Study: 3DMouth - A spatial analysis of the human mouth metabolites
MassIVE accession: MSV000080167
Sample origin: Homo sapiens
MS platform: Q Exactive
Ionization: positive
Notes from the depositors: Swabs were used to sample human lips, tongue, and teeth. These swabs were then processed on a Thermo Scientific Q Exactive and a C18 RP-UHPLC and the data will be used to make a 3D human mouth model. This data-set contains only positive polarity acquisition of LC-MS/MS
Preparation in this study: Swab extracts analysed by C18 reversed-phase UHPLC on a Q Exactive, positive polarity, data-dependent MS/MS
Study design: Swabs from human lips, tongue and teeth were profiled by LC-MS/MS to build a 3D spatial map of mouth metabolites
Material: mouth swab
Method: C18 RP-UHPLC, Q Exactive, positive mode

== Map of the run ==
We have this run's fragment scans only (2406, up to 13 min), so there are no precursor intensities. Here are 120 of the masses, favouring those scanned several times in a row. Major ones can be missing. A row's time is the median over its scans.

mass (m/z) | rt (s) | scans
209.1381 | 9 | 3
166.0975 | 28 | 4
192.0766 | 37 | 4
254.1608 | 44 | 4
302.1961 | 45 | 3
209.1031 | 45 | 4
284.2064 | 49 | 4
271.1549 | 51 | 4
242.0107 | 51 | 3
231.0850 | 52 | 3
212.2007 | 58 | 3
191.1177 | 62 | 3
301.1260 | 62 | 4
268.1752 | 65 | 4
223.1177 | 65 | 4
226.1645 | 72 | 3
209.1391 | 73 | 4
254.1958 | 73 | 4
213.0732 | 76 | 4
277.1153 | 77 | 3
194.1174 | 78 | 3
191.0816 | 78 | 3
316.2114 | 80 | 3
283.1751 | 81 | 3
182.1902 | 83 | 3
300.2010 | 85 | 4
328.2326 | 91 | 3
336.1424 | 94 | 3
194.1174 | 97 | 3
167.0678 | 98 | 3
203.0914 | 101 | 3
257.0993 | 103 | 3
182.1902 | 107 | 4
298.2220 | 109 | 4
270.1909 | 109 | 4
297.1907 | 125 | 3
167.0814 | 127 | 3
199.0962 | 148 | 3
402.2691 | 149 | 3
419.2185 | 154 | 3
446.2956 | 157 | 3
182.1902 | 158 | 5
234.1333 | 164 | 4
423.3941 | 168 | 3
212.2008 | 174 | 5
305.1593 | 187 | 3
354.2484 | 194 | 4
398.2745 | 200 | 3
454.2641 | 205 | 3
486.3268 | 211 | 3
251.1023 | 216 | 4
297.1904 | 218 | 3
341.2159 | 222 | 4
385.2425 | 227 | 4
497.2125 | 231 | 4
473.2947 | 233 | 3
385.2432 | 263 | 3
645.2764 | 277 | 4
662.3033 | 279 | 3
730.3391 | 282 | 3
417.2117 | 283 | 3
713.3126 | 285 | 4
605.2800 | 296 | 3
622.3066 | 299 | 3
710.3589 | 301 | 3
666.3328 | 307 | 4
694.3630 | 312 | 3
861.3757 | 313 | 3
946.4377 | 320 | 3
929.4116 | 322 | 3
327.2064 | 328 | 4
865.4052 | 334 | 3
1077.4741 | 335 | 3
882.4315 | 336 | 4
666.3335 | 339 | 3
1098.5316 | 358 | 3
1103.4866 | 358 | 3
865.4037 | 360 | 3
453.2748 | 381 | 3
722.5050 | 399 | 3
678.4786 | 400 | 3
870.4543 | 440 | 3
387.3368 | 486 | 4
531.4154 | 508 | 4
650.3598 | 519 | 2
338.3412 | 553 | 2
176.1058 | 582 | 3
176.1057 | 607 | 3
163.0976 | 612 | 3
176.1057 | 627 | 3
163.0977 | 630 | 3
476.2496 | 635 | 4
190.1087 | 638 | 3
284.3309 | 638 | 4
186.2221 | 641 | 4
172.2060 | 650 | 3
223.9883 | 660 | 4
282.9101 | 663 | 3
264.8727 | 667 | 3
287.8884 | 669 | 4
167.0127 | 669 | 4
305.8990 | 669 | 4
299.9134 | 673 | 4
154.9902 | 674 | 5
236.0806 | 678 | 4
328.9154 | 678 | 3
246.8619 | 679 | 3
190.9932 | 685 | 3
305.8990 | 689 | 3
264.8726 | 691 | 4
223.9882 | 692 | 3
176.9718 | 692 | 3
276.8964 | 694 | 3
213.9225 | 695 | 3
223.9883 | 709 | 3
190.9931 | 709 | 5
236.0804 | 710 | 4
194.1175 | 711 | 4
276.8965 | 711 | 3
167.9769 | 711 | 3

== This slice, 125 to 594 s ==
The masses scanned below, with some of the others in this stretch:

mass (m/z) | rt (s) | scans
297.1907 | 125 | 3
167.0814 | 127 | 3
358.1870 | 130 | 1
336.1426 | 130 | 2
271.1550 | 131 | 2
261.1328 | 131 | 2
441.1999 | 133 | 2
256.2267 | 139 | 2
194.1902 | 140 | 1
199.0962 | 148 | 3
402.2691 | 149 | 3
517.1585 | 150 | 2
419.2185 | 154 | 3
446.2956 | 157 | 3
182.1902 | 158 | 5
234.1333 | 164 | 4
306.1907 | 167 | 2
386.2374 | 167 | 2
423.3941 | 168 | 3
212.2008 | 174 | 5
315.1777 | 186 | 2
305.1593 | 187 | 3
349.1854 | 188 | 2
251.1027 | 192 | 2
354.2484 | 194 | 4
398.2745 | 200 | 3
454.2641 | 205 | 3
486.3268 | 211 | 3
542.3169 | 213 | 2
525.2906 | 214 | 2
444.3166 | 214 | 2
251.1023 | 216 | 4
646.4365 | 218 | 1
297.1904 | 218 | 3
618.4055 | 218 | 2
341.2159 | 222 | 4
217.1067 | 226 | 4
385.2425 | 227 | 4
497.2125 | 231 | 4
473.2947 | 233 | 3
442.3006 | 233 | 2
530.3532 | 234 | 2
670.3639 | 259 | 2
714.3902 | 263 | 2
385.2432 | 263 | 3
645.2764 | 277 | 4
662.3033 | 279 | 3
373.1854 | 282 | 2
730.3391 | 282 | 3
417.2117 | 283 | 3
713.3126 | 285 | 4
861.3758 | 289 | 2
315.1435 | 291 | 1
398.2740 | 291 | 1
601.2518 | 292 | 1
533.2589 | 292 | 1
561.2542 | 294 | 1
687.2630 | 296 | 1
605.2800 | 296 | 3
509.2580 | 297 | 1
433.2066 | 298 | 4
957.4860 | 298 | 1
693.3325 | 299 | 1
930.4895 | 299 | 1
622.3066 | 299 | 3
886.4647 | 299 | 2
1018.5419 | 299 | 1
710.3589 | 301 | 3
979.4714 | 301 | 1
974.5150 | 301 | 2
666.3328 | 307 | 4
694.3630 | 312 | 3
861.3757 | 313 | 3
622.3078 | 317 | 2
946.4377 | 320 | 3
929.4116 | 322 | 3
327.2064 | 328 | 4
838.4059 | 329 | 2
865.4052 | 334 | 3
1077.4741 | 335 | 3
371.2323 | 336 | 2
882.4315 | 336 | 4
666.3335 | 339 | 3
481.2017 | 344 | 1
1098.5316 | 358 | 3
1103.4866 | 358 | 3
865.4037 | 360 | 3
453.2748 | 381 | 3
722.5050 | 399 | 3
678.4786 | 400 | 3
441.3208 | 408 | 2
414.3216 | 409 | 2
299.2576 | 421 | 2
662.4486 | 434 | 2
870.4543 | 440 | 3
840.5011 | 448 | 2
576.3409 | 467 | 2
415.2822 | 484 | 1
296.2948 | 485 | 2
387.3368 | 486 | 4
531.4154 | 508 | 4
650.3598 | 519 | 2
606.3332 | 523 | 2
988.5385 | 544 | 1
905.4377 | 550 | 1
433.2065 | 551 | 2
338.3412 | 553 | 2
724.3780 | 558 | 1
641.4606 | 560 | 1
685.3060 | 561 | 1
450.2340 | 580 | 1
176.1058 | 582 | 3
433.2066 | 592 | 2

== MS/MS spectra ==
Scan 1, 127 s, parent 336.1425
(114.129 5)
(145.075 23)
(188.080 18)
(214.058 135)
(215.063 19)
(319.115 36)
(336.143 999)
Ion C16H19N5NaO2+, likely [M+Na]+ of C16H19N5O2; structure open. (p = 0.82).
Peaks: m/z 188.080 C8H11N3NaO+; m/z 214.058 C9H9N3NaO2+; m/z 319.115 C16H16N4NaO2+ loss of NH3; m/z 336.143 precursor

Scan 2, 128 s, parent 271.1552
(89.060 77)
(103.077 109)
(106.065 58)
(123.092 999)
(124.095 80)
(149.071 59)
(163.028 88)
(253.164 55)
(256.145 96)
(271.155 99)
Ion formula probably C15H19N4O+. (p = 0.54).
Peaks: m/z 106.065 C7H8N+; m/z 123.092 C7H11N2+; m/z 149.071 C8H9N2O+; m/z 271.155 precursor
Candidates for C15H18N4O [M+H]+, with the chance of each: 1,3-bis(5-amino-2-methylphenyl)urea, Cc1ccc(N)cc1NC(=O)Nc1cc(N)ccc1C: 0.23; 1,3-bis(3-amino-4-methylphenyl)urea, Cc1ccc(NC(=O)Nc2ccc(C)c(N)c2)cc1N: 0.07; something else: 0.70

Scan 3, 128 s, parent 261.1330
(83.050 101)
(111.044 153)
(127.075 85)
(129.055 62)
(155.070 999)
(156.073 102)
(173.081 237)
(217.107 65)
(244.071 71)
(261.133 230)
Ion formula probably C12H21O6+. (p = 0.60).
Peaks: m/z 83.050 C5H7O+; m/z 111.044 C6H7O2+; m/z 127.075 C7H11O2+; m/z 129.055 C6H9O3+; m/z 173.081 C8H13O4+ loss of C4H8O2; m/z 217.107 C10H17O5+ loss of C2H4O; m/z 261.133 precursor
Candidates for C12H20O6 [M+H]+, with the chance of each: 1,4,7,10-tetraoxacyclohexadecane-11,16-dione, O=C1CCCCC(=O)OCCOCCOCCO1: 0.48; something else: 0.52

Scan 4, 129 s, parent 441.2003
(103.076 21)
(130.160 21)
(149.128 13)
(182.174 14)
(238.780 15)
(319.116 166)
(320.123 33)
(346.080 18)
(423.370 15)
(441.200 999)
[M+Na]+ of C23H26N6O2; a weak lead is Cc1ccc(NC(=O)NC(C)c2ccccn2)cc1NC(=O)NC(C)c1ccccn1 or something close to it. Another ion of the same compound would help confirm this. (p = 0.50).
Peaks: m/z 103.076 C5H11O2+; m/z 149.128 C6H17N2O2+; m/z 319.116 C16H16N4NaO2+; m/z 320.123 C22H14N3+; m/z 441.200 precursor

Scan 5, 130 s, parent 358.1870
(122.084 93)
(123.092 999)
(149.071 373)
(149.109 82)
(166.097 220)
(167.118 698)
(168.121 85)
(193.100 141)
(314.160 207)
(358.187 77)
Ion C18H24N5O3+, likely [M+H]+ of C18H23N5O3; structure open. (p = 0.87).
Peaks: m/z 123.092 C7H11N2+; m/z 149.071 C8H9N2O+; m/z 149.109 C9H13N2+; m/z 166.097 C8H12N3O+; m/z 167.118 C9H15N2O+; m/z 314.160 C16H20N5O2+ loss of C2H4O; m/z 358.187 precursor

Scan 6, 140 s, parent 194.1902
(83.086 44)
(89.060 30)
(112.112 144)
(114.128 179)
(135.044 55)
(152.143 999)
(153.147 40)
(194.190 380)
Ion formula probably C13H24N+. (p = 0.69).
Peaks: m/z 83.086 C6H11+; m/z 112.112 C7H14N+ loss of C6H10; m/z 114.128 C7H16N+ loss of C6H8; m/z 152.143 C10H18N+ loss of C3H6; m/z 194.190 precursor

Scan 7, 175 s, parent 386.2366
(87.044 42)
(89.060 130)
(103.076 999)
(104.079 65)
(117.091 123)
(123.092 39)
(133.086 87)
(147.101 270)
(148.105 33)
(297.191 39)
Ion formula probably C16H36NO9+. (p = 0.63).
Peaks: m/z 87.044 C4H7O2+; m/z 89.060 C4H9O2+; m/z 103.076 C5H11O2+; m/z 117.091 C6H13O2+; m/z 147.101 C7H15O3+
Candidates for C16H32O9 [M+NH4]+, with the chance of each: COCCOCCOCCOCCOCCOCCOCCC(=O)O: 0.19; COCCOCCOCCOCCOCCOCCOCC(=O)OC: 0.09; COCCOCCOCCOCCOCCOCCOCCOC=O: 0.03; something else: 0.69

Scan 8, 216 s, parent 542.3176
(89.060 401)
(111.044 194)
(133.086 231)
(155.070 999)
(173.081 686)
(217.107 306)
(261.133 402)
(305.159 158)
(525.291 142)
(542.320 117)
Ion C24H48NO12+, likely [M+NH4]+ of C24H44O12; structure open. (p = 0.93).
Peaks: m/z 89.060 C4H9O2+; m/z 111.044 C6H7O2+; m/z 173.081 C8H13O4+; m/z 217.107 C10H17O5+; m/z 261.133 C12H21O6+; m/z 305.159 C14H25O7+; m/z 525.291 C24H45O12+ loss of NH3; m/z 542.320 precursor

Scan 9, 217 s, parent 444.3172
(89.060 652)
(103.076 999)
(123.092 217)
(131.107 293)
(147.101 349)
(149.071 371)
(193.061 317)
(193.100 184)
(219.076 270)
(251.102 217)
Ion formula C20H46NO9+; adduct and structure open. (p = 0.99).
Peaks: m/z 89.060 C4H9O2+; m/z 103.076 C5H11O2+; m/z 131.107 C7H15O2+; m/z 147.101 C7H15O3+; m/z 193.100 C15H13+

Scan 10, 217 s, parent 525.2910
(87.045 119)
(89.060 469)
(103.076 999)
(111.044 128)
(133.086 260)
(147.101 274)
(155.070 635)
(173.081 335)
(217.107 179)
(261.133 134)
Appears at about the same time as scan 8, and together they fit one molecule, C24H44O12, as [M+NH4]+ there and [M+H]+ here. That would make the ion C24H45O12+.
Peaks: m/z 87.045 C4H7O2+; m/z 89.060 C4H9O2+; m/z 103.076 C5H11O2+; m/z 111.044 C6H7O2+; m/z 147.101 C7H15O3+; m/z 173.081 C8H13O4+; m/z 217.107 C10H17O5+; m/z 261.133 C12H21O6+

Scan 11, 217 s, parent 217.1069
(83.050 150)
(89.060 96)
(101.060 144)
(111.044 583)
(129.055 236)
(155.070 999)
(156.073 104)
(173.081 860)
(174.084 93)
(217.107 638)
Ion formula C10H17O5+; adduct and structure open. May be an in-source fragment. (p = 0.99).
Peaks: m/z 83.050 C5H7O+; m/z 89.060 C4H9O2+; m/z 101.060 C5H9O2+; m/z 111.044 C6H7O2+; m/z 129.055 C6H9O3+ loss of C4H8O2; m/z 173.081 C8H13O4+ loss of C2H4O; m/z 217.107 precursor

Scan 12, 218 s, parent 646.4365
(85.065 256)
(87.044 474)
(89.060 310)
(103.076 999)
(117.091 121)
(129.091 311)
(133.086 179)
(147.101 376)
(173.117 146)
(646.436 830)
Ion C30H64NO13+, likely [M+NH4]+ of C30H60O13; structure open. (p = 0.93).
Peaks: m/z 85.065 C5H9O+; m/z 87.044 C4H7O2+; m/z 89.060 C4H9O2+; m/z 103.076 C5H11O2+; m/z 117.091 C6H13O2+; m/z 129.091 C7H13O2+; m/z 147.101 C7H15O3+; m/z 173.117 C9H17O3+; m/z 646.436 precursor
Candidates for C30H60O13 [M+NH4]+, with the chance of each: C=CCOCCOCCOCCOCCOCCOCCOCCOCCOCCOCCOCCOCCOC(C)C: 0.36; COCCOCCOCCOCCOCCOCCOCCOCCOCCOCCOCCOCCC(=O)C(C)(C)C: 0.03; C=CCOCCOCCOCCOCCOCCOCCOCCOCCOCCOCCOCCOCCOCCC (in silico): 0.03; something else: 0.58

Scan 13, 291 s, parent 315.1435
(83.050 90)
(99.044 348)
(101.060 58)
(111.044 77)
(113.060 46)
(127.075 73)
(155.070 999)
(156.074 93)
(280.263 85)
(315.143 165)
Ranked ion formulas (unconfirmed): C15H23O7+, score 0.57. Top candidate: [M+H]+ of C15H22O7. Under C15H23O7+: fragments: 127.075 C7H11O2+, 113.060 C6H9O2+, 111.044 C6H7O2+, 101.060 C5H9O2+, 99.044 C5H7O2+, 83.050 C5H7O+. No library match.

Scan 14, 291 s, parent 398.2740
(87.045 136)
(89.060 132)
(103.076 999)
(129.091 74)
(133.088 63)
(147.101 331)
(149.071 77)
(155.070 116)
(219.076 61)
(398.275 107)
Tentatively C=CCOCCOCCOCCOCCOCCOCCOCCOC (C18H36O8, [M+NH4]+). This scan alone may not settle the call. (p = 0.59).
Peaks: m/z 87.045 C4H7O2+; m/z 89.060 C4H9O2+; m/z 103.076 C5H11O2+; m/z 129.091 C7H13O2+; m/z 147.101 C7H15O3+; m/z 398.275 precursor
Candidates for C18H36O8 [M+NH4]+, with the chance of each: C=CCOCCOCCOCCOCCOCCOCCOCCOC: 0.59; something else: 0.41

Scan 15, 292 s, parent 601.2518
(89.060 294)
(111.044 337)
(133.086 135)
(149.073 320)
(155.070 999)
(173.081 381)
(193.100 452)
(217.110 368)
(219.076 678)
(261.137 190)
Small ions: 89.060 C4H9O2+. Possible markers: 89.060 (polyethylene glycol unit). No confident formula. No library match.

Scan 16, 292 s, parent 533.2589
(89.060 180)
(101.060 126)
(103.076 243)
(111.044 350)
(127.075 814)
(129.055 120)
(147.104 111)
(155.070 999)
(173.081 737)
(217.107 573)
Small ions: 89.060 C4H9O2+. Possible markers: 89.060 (polyethylene glycol unit). No confident formula. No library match.

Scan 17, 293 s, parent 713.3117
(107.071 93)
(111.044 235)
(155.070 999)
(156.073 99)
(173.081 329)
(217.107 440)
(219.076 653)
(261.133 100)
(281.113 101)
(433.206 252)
Small ions: 107.071 C4H11O3+. No confident formula. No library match.

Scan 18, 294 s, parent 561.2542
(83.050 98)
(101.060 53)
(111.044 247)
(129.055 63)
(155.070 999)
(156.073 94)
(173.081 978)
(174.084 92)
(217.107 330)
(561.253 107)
Ion formula probably C26H41O13+. Another ion of the same compound would help confirm this. (p = 0.52).
Peaks: m/z 83.050 C5H7O+; m/z 101.060 C5H9O2+; m/z 111.044 C6H7O2+; m/z 129.055 C6H9O3+; m/z 173.081 C8H13O4+; m/z 217.107 C10H17O5+; m/z 561.253 precursor

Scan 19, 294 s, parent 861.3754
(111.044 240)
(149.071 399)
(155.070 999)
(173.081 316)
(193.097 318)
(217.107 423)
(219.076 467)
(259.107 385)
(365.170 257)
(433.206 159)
No confident formula. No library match.

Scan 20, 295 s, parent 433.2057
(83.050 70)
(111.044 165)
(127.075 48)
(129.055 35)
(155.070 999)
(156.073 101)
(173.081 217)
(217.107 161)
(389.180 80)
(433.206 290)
Tentatively 1,4,7,14,17,20-hexaoxacyclohexacosane-8,13,21,26-tetrone, O=C1CCCCC(=O)OCCOCCOC(=O)CCCCC(=O)OCCOCCO1 (C20H32O10, [M+H]+). (p = 0.67).
Peaks: m/z 83.050 C5H7O+; m/z 111.044 C6H7O2+; m/z 127.075 C7H11O2+; m/z 173.081 C8H13O4+; m/z 217.107 C10H17O5+; m/z 389.180 C18H29O9+ loss of C2H4O; m/z 433.206 precursor
Candidates for C20H32O10 [M+H]+, with the chance of each: 1,4,7,14,17,20-hexaoxacyclohexacosane-8,13,21,26-tetrone, O=C1CCCCC(=O)OCCOCCOC(=O)CCCCC(=O)OCCOCCO1: 0.67; something else: 0.33

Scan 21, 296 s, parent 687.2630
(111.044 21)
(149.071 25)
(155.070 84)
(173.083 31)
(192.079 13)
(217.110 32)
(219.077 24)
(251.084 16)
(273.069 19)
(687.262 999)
Ion C30H48KO15+, likely [M+K]+ of C30H48O15; structure open. (p = 0.85). Likely class: Carboxylic acids and derivatives. Another ion of the same compound would help confirm this.
Peaks: m/z 111.044 C6H7O2+; m/z 173.083 C8H13O4+; m/z 217.110 C10H17O5+; m/z 219.077 C11H16KO2+; m/z 687.262 precursor

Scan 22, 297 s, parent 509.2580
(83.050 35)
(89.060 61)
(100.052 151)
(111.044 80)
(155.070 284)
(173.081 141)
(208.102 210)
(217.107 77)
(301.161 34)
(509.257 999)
Ion formula probably C23H41O12+. (p = 0.56).
Peaks: m/z 83.050 C5H7O+; m/z 89.060 C4H9O2+; m/z 111.044 C6H7O2+; m/z 173.081 C8H13O4+; m/z 217.107 C10H17O5+; m/z 509.257 precursor

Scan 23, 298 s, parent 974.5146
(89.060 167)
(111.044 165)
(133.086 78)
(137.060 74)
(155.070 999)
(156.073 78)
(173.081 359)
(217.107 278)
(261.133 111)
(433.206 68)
Ion formula probably C44H80NO22+. (p = 0.85).
Peaks: m/z 89.060 C4H9O2+; m/z 111.044 C6H7O2+; m/z 137.060 C8H9O2+; m/z 173.081 C8H13O4+; m/z 217.107 C10H17O5+; m/z 261.133 C12H21O6+

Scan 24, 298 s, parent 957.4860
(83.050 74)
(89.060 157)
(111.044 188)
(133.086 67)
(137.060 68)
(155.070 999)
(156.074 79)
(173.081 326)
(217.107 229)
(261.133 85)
Ion formula probably C44H77O22+. Another ion of the same compound would help confirm this. (p = 0.67).
Peaks: m/z 83.050 C5H7O+; m/z 89.060 C4H9O2+; m/z 111.044 C6H7O2+; m/z 137.060 C8H9O2+; m/z 173.081 C8H13O4+; m/z 217.107 C10H17O5+; m/z 261.133 C12H21O6+

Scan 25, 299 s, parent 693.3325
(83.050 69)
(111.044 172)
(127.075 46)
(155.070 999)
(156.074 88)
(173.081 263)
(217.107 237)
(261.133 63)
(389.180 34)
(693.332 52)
Ion C32H53O16+, likely [M+H]+ of C32H52O16; structure open. (p = 0.77).
Peaks: m/z 83.050 C5H7O+; m/z 111.044 C6H7O2+; m/z 127.075 C7H11O2+; m/z 173.081 C8H13O4+; m/z 217.107 C10H17O5+; m/z 261.133 C12H21O6+; m/z 693.332 precursor

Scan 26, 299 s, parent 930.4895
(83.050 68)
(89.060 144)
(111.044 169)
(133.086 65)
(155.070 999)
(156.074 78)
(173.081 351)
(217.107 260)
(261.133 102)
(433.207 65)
Ion formula probably C42H76NO21+. (p = 0.58).
Peaks: m/z 83.050 C5H7O+; m/z 89.060 C4H9O2+; m/z 111.044 C6H7O2+; m/z 173.081 C8H13O4+; m/z 217.107 C10H17O5+; m/z 261.133 C12H21O6+

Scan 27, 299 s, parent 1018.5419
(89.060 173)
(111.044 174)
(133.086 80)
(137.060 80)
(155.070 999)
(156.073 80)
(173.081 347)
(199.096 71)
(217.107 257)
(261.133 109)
Ion formula probably C46H84NO23+. (p = 0.58).
Peaks: m/z 89.060 C4H9O2+; m/z 111.044 C6H7O2+; m/z 137.060 C8H9O2+; m/z 173.081 C8H13O4+; m/z 199.096 C10H15O4+; m/z 217.107 C10H17O5+; m/z 261.133 C12H21O6+

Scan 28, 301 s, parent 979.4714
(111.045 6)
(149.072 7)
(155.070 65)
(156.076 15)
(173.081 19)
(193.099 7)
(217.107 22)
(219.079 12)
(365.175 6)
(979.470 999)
Ion formula probably C44H76NaO22+. Another ion of the same compound would help confirm this. (p = 0.81).
Peaks: m/z 111.045 C6H7O2+; m/z 979.470 precursor

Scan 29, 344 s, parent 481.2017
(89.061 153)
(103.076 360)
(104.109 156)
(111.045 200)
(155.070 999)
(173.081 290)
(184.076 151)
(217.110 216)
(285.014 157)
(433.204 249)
Small ions: 104.109 C5H14NO+, 89.061 C4H9O2+. Possible markers: 104.109 (choline), 89.061 (polyethylene glycol unit). No confident formula. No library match.

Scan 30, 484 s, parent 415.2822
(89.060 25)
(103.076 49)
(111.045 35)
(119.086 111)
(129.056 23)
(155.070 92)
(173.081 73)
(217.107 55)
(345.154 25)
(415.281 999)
Ion formula probably C24H40NaO4+. This scan alone may not settle the call. (p = 0.73).
Peaks: m/z 103.076 C5H11O2+; m/z 111.045 C6H7O2+; m/z 119.086 C9H11+; m/z 129.056 C6H9O3+; m/z 415.281 precursor

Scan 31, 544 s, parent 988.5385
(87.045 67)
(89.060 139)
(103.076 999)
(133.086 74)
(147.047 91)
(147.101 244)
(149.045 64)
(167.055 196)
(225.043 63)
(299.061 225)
Small ions: 89.060 C4H9O2+, 87.045 C4H7O2+. No confident formula. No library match.

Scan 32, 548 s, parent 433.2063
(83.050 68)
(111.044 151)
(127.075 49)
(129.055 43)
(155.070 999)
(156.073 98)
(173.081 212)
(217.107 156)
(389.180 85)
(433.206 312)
Tentatively 1,4,7,14,17,20-hexaoxacyclohexacosane-8,13,21,26-tetrone, O=C1CCCCC(=O)OCCOCCOC(=O)CCCCC(=O)OCCOCCO1 (C20H32O10, [M+H]+). (p = 0.67). Likely class: Carboxylic acids and derivatives.
Peaks: m/z 83.050 C5H7O+; m/z 111.044 C6H7O2+; m/z 127.075 C7H11O2+; m/z 129.055 C6H9O3+; m/z 173.081 C8H13O4+; m/z 217.107 C10H17O5+; m/z 389.180 C18H29O9+ loss of C2H4O; m/z 433.206 precursor
Candidates for C20H32O10 [M+H]+, with the chance of each: 1,4,7,14,17,20-hexaoxacyclohexacosane-8,13,21,26-tetrone, O=C1CCCCC(=O)OCCOCCOC(=O)CCCCC(=O)OCCOCCO1: 0.67; something else: 0.33

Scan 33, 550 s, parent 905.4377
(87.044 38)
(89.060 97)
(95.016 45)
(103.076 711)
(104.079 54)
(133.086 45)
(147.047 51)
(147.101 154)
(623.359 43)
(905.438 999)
Small ions: 89.060 C4H9O2+, 87.044 C4H7O2+. No confident formula. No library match.

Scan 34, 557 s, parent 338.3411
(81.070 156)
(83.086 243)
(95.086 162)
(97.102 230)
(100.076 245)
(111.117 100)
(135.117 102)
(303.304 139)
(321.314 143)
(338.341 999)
Ion C22H44NO+, likely [M+H]+ of C22H43NO; structure open. (p = 0.97).
Peaks: m/z 81.070 C6H9+; m/z 83.086 C6H11+; m/z 95.086 C7H11+; m/z 97.102 C7H13+; m/z 100.076 C5H10NO+; m/z 111.117 C8H15+; m/z 135.117 C10H15+; m/z 303.304 C22H39+ loss of H2O + NH3; m/z 321.314 C22H41O+ loss of NH3; m/z 338.341 precursor

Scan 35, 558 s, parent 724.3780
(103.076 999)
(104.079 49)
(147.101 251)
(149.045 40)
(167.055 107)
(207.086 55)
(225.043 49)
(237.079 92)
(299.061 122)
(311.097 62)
Ranked ion formulas (unconfirmed): C33H58NO16+, score 0.22. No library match.

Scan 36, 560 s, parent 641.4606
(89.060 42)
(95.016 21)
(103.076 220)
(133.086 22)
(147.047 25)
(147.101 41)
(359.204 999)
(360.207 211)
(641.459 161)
Ion formula probably C34H66NaO9+. (p = 0.51).
Peaks: m/z 103.076 C5H11O2+; m/z 147.101 C7H15O3+; m/z 359.204 C16H32NaO7+; m/z 641.459 precursor

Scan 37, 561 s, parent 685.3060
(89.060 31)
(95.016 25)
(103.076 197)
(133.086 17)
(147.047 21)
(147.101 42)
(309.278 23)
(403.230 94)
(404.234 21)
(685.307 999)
Small ions: 89.060 C4H9O2+. Possible markers: 89.060 (polyethylene glycol unit). No confident formula. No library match.

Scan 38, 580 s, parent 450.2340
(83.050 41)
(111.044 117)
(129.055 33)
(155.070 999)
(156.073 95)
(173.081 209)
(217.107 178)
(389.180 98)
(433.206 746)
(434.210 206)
Likely 1,4,7,14,17,20-hexaoxacyclohexacosane-8,13,21,26-tetrone, O=C1CCCCC(=O)OCCOCCOC(=O)CCCCC(=O)OCCOCCO1 (C20H32O10, [M+NH4]+). (p = 0.74).
Peaks: m/z 83.050 C5H7O+; m/z 111.044 C6H7O2+; m/z 173.081 C8H13O4+; m/z 217.107 C10H17O5+; m/z 389.180 C18H29O9+ loss of C2H7NO; m/z 433.206 C20H33O10+ loss of NH3
Candidates for C20H32O10 [M+NH4]+, with the chance of each: 1,4,7,14,17,20-hexaoxacyclohexacosane-8,13,21,26-tetrone, O=C1CCCCC(=O)OCCOCCOC(=O)CCCCC(=O)OCCOCCO1: 0.74; something else: 0.26

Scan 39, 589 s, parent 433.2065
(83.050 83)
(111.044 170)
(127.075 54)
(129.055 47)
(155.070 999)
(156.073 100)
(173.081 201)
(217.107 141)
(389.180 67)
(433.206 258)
Tentatively 1,4,7,14,17,20-hexaoxacyclohexacosane-8,13,21,26-tetrone, O=C1CCCCC(=O)OCCOCCOC(=O)CCCCC(=O)OCCOCCO1 (C20H32O10, [M+H]+). (p = 0.67).
Peaks: m/z 83.050 C5H7O+; m/z 111.044 C6H7O2+; m/z 127.075 C7H11O2+; m/z 129.055 C6H9O3+; m/z 173.081 C8H13O4+; m/z 217.107 C10H17O5+; m/z 389.180 C18H29O9+ loss of C2H4O; m/z 433.206 precursor
Candidates for C20H32O10 [M+H]+, with the chance of each: 1,4,7,14,17,20-hexaoxacyclohexacosane-8,13,21,26-tetrone, O=C1CCCCC(=O)OCCOCCOC(=O)CCCCC(=O)OCCOCCO1: 0.67; something else: 0.33

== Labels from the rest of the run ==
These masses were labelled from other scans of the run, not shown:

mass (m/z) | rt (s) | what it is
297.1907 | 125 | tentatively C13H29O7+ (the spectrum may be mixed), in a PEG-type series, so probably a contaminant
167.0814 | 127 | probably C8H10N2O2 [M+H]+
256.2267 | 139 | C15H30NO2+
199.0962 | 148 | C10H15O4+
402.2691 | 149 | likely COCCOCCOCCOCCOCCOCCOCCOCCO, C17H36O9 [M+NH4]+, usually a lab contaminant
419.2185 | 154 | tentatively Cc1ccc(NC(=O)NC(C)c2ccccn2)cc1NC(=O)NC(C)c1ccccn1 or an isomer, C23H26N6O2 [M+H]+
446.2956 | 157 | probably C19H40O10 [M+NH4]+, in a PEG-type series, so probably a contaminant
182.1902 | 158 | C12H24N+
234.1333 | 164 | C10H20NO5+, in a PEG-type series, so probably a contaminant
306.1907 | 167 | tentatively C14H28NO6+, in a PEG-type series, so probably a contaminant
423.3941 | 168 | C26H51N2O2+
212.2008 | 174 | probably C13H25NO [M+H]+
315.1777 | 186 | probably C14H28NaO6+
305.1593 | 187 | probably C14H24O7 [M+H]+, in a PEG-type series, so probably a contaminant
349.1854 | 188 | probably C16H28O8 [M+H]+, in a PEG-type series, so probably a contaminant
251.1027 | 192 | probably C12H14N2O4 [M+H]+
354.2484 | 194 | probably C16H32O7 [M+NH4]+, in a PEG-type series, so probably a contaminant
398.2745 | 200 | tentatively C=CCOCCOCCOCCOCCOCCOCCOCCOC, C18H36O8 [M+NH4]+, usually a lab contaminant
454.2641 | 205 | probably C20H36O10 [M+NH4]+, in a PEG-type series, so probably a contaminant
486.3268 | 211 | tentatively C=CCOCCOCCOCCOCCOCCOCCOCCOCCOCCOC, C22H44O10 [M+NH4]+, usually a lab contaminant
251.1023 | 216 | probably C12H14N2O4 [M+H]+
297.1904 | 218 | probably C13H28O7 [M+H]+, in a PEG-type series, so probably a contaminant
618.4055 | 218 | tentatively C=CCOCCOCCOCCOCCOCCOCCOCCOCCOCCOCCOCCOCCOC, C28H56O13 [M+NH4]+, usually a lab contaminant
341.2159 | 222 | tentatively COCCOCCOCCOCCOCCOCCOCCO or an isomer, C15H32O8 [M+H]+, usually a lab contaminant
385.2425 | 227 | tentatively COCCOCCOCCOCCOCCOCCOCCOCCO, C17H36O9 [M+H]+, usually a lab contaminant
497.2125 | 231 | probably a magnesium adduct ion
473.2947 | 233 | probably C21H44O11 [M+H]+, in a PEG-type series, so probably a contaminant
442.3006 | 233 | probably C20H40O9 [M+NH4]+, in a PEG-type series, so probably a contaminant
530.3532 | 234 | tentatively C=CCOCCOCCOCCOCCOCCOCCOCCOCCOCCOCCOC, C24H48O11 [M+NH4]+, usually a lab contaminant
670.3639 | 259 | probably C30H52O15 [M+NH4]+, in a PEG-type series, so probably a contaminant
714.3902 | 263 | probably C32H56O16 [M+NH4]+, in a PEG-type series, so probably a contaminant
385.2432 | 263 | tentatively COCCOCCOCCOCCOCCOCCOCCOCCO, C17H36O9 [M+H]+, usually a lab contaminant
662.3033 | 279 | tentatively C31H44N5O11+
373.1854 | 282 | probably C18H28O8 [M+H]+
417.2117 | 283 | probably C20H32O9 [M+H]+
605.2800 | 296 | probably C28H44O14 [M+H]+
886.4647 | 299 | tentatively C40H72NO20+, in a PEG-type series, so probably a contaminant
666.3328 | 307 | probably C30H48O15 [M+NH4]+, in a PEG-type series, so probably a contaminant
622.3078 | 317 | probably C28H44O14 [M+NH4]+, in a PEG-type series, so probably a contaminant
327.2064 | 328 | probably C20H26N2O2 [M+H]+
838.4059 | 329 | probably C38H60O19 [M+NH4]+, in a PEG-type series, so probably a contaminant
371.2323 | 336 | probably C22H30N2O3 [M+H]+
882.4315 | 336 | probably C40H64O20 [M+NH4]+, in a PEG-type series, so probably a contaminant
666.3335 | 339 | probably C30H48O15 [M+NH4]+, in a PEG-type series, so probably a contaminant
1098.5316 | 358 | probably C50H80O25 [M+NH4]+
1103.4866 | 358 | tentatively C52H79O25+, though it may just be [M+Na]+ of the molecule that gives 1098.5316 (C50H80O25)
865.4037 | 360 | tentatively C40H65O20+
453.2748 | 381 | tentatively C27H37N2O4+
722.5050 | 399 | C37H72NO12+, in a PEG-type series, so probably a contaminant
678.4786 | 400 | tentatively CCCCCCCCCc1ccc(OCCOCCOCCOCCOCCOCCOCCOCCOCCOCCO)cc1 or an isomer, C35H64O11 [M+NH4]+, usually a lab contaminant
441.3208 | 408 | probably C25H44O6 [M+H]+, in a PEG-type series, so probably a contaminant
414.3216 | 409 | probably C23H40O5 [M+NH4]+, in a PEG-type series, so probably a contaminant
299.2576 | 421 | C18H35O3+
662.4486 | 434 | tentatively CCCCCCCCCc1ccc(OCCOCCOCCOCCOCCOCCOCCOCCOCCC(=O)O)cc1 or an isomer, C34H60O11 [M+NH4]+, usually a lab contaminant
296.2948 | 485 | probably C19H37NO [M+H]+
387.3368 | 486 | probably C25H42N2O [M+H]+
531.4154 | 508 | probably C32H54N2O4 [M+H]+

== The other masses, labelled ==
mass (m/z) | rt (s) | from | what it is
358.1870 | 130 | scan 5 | probably C18H23N5O3 [M+H]+
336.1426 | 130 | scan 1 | probably C16H19N5O2 [M+Na]+
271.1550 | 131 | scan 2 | tentatively C15H19N4O+
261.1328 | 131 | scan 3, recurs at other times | tentatively C12H21O6+ (perhaps background, or a peak's tail)
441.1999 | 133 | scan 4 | tentatively Cc1ccc(NC(=O)NC(C)c2ccccn2)cc1NC(=O)NC(C)c1ccccn1 or an isomer, C23H26N6O2 [M+Na]+
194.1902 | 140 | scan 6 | tentatively C13H24N+
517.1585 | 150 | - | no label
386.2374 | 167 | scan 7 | tentatively C16H36NO9+, in a PEG-type series, so probably a contaminant
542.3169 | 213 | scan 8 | probably C24H44O12 [M+NH4]+, in a PEG-type series, so probably a contaminant
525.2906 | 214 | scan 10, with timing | probably [M+H]+ of the molecule that gives 542.3169 (C24H44O12), in a PEG-type series, so probably a contaminant
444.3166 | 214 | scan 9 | C20H46NO9+, in a PEG-type series, so probably a contaminant
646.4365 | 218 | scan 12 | probably C30H60O13 [M+NH4]+, in a PEG-type series, so probably a contaminant
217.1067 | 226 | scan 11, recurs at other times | C10H17O5+ (perhaps background, or a peak's tail)
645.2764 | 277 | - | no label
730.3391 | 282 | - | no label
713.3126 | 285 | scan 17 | no label
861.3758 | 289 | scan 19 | no label
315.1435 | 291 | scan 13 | no label
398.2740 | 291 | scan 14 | tentatively C=CCOCCOCCOCCOCCOCCOCCOCCOC, C18H36O8 [M+NH4]+, usually a lab contaminant
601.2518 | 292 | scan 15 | no label
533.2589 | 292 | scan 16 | no label
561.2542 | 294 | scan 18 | tentatively C26H41O13+
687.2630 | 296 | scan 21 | probably C30H48O15 [M+K]+
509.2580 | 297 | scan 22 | tentatively C23H41O12+
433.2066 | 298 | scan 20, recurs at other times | tentatively 1,4,7,14,17,20-hexaoxacyclohexacosane-8,13,21,26-tetrone, C20H32O10 [M+H]+, usually a lab contaminant (perhaps background, or a peak's tail)
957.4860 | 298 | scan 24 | tentatively C44H77O22+
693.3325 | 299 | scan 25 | probably C32H52O16 [M+H]+
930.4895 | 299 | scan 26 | tentatively C42H76NO21+, in a PEG-type series, so probably a contaminant
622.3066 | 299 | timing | probably [M+NH4]+ of the molecule that gives 605.2800 (C28H44O14)
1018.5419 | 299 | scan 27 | tentatively C46H84NO23+, in a PEG-type series, so probably a contaminant
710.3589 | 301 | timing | probably [M+NH4]+ of the molecule that gives 693.3325 (C32H52O16)
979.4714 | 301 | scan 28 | tentatively C44H76NaO22+
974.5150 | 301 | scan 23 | tentatively C44H80NO22+, in a PEG-type series, so probably a contaminant
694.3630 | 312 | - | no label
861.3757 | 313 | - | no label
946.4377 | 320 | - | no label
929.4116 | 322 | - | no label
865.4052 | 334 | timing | probably [M+H]+ of the molecule that gives 882.4315 (C40H64O20), in a PEG-type series, so probably a contaminant
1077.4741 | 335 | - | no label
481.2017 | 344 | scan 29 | no label
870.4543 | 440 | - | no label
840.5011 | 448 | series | probably an ethoxylated polymer, one of a series with steps of C2H4O
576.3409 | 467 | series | probably an ethoxylated polymer, one of a series with steps of C2H4O
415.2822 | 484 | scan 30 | tentatively C24H40NaO4+
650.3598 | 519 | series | probably an ethoxylated polymer, one of a series with steps of C2H4O
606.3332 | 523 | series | probably an ethoxylated polymer, one of a series with steps of C2H4O
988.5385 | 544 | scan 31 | no label
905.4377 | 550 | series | probably an ethoxylated polymer, one of a series with steps of C2H4O
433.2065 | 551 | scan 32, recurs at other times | tentatively 1,4,7,14,17,20-hexaoxacyclohexacosane-8,13,21,26-tetrone, C20H32O10 [M+H]+, usually a lab contaminant (perhaps background, or a peak's tail)
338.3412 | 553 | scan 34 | probably C22H43NO [M+H]+
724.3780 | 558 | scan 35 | no label
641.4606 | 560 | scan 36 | tentatively C34H66NaO9+
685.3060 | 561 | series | probably an ethoxylated polymer, one of a series with steps of C2H4O
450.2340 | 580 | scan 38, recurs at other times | likely 1,4,7,14,17,20-hexaoxacyclohexacosane-8,13,21,26-tetrone, C20H32O10 [M+NH4]+, usually a lab contaminant (perhaps background, or a peak's tail)
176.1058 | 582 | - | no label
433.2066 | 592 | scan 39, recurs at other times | tentatively 1,4,7,14,17,20-hexaoxacyclohexacosane-8,13,21,26-tetrone, C20H32O10 [M+H]+, usually a lab contaminant (perhaps background, or a peak's tail)

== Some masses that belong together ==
- At 213 s, 2 masses probably come from one molecule, C24H44O12, in a PEG-type series, so probably a contaminant: 542.3169 [M+NH4]+ and 525.2906 [M+H]+.
- At 296 s, 2 masses probably come from one molecule, C28H44O14: 605.2800 [M+H]+ and 622.3066 [M+NH4]+.
- At 299 s, 2 masses probably come from one molecule, C32H52O16: 693.3325 [M+H]+ and 710.3589 [M+NH4]+.
- At 336 s, 2 masses probably come from one molecule, C40H64O20, in a PEG-type series, so probably a contaminant: 882.4315 [M+NH4]+ and 865.4052 [M+H]+.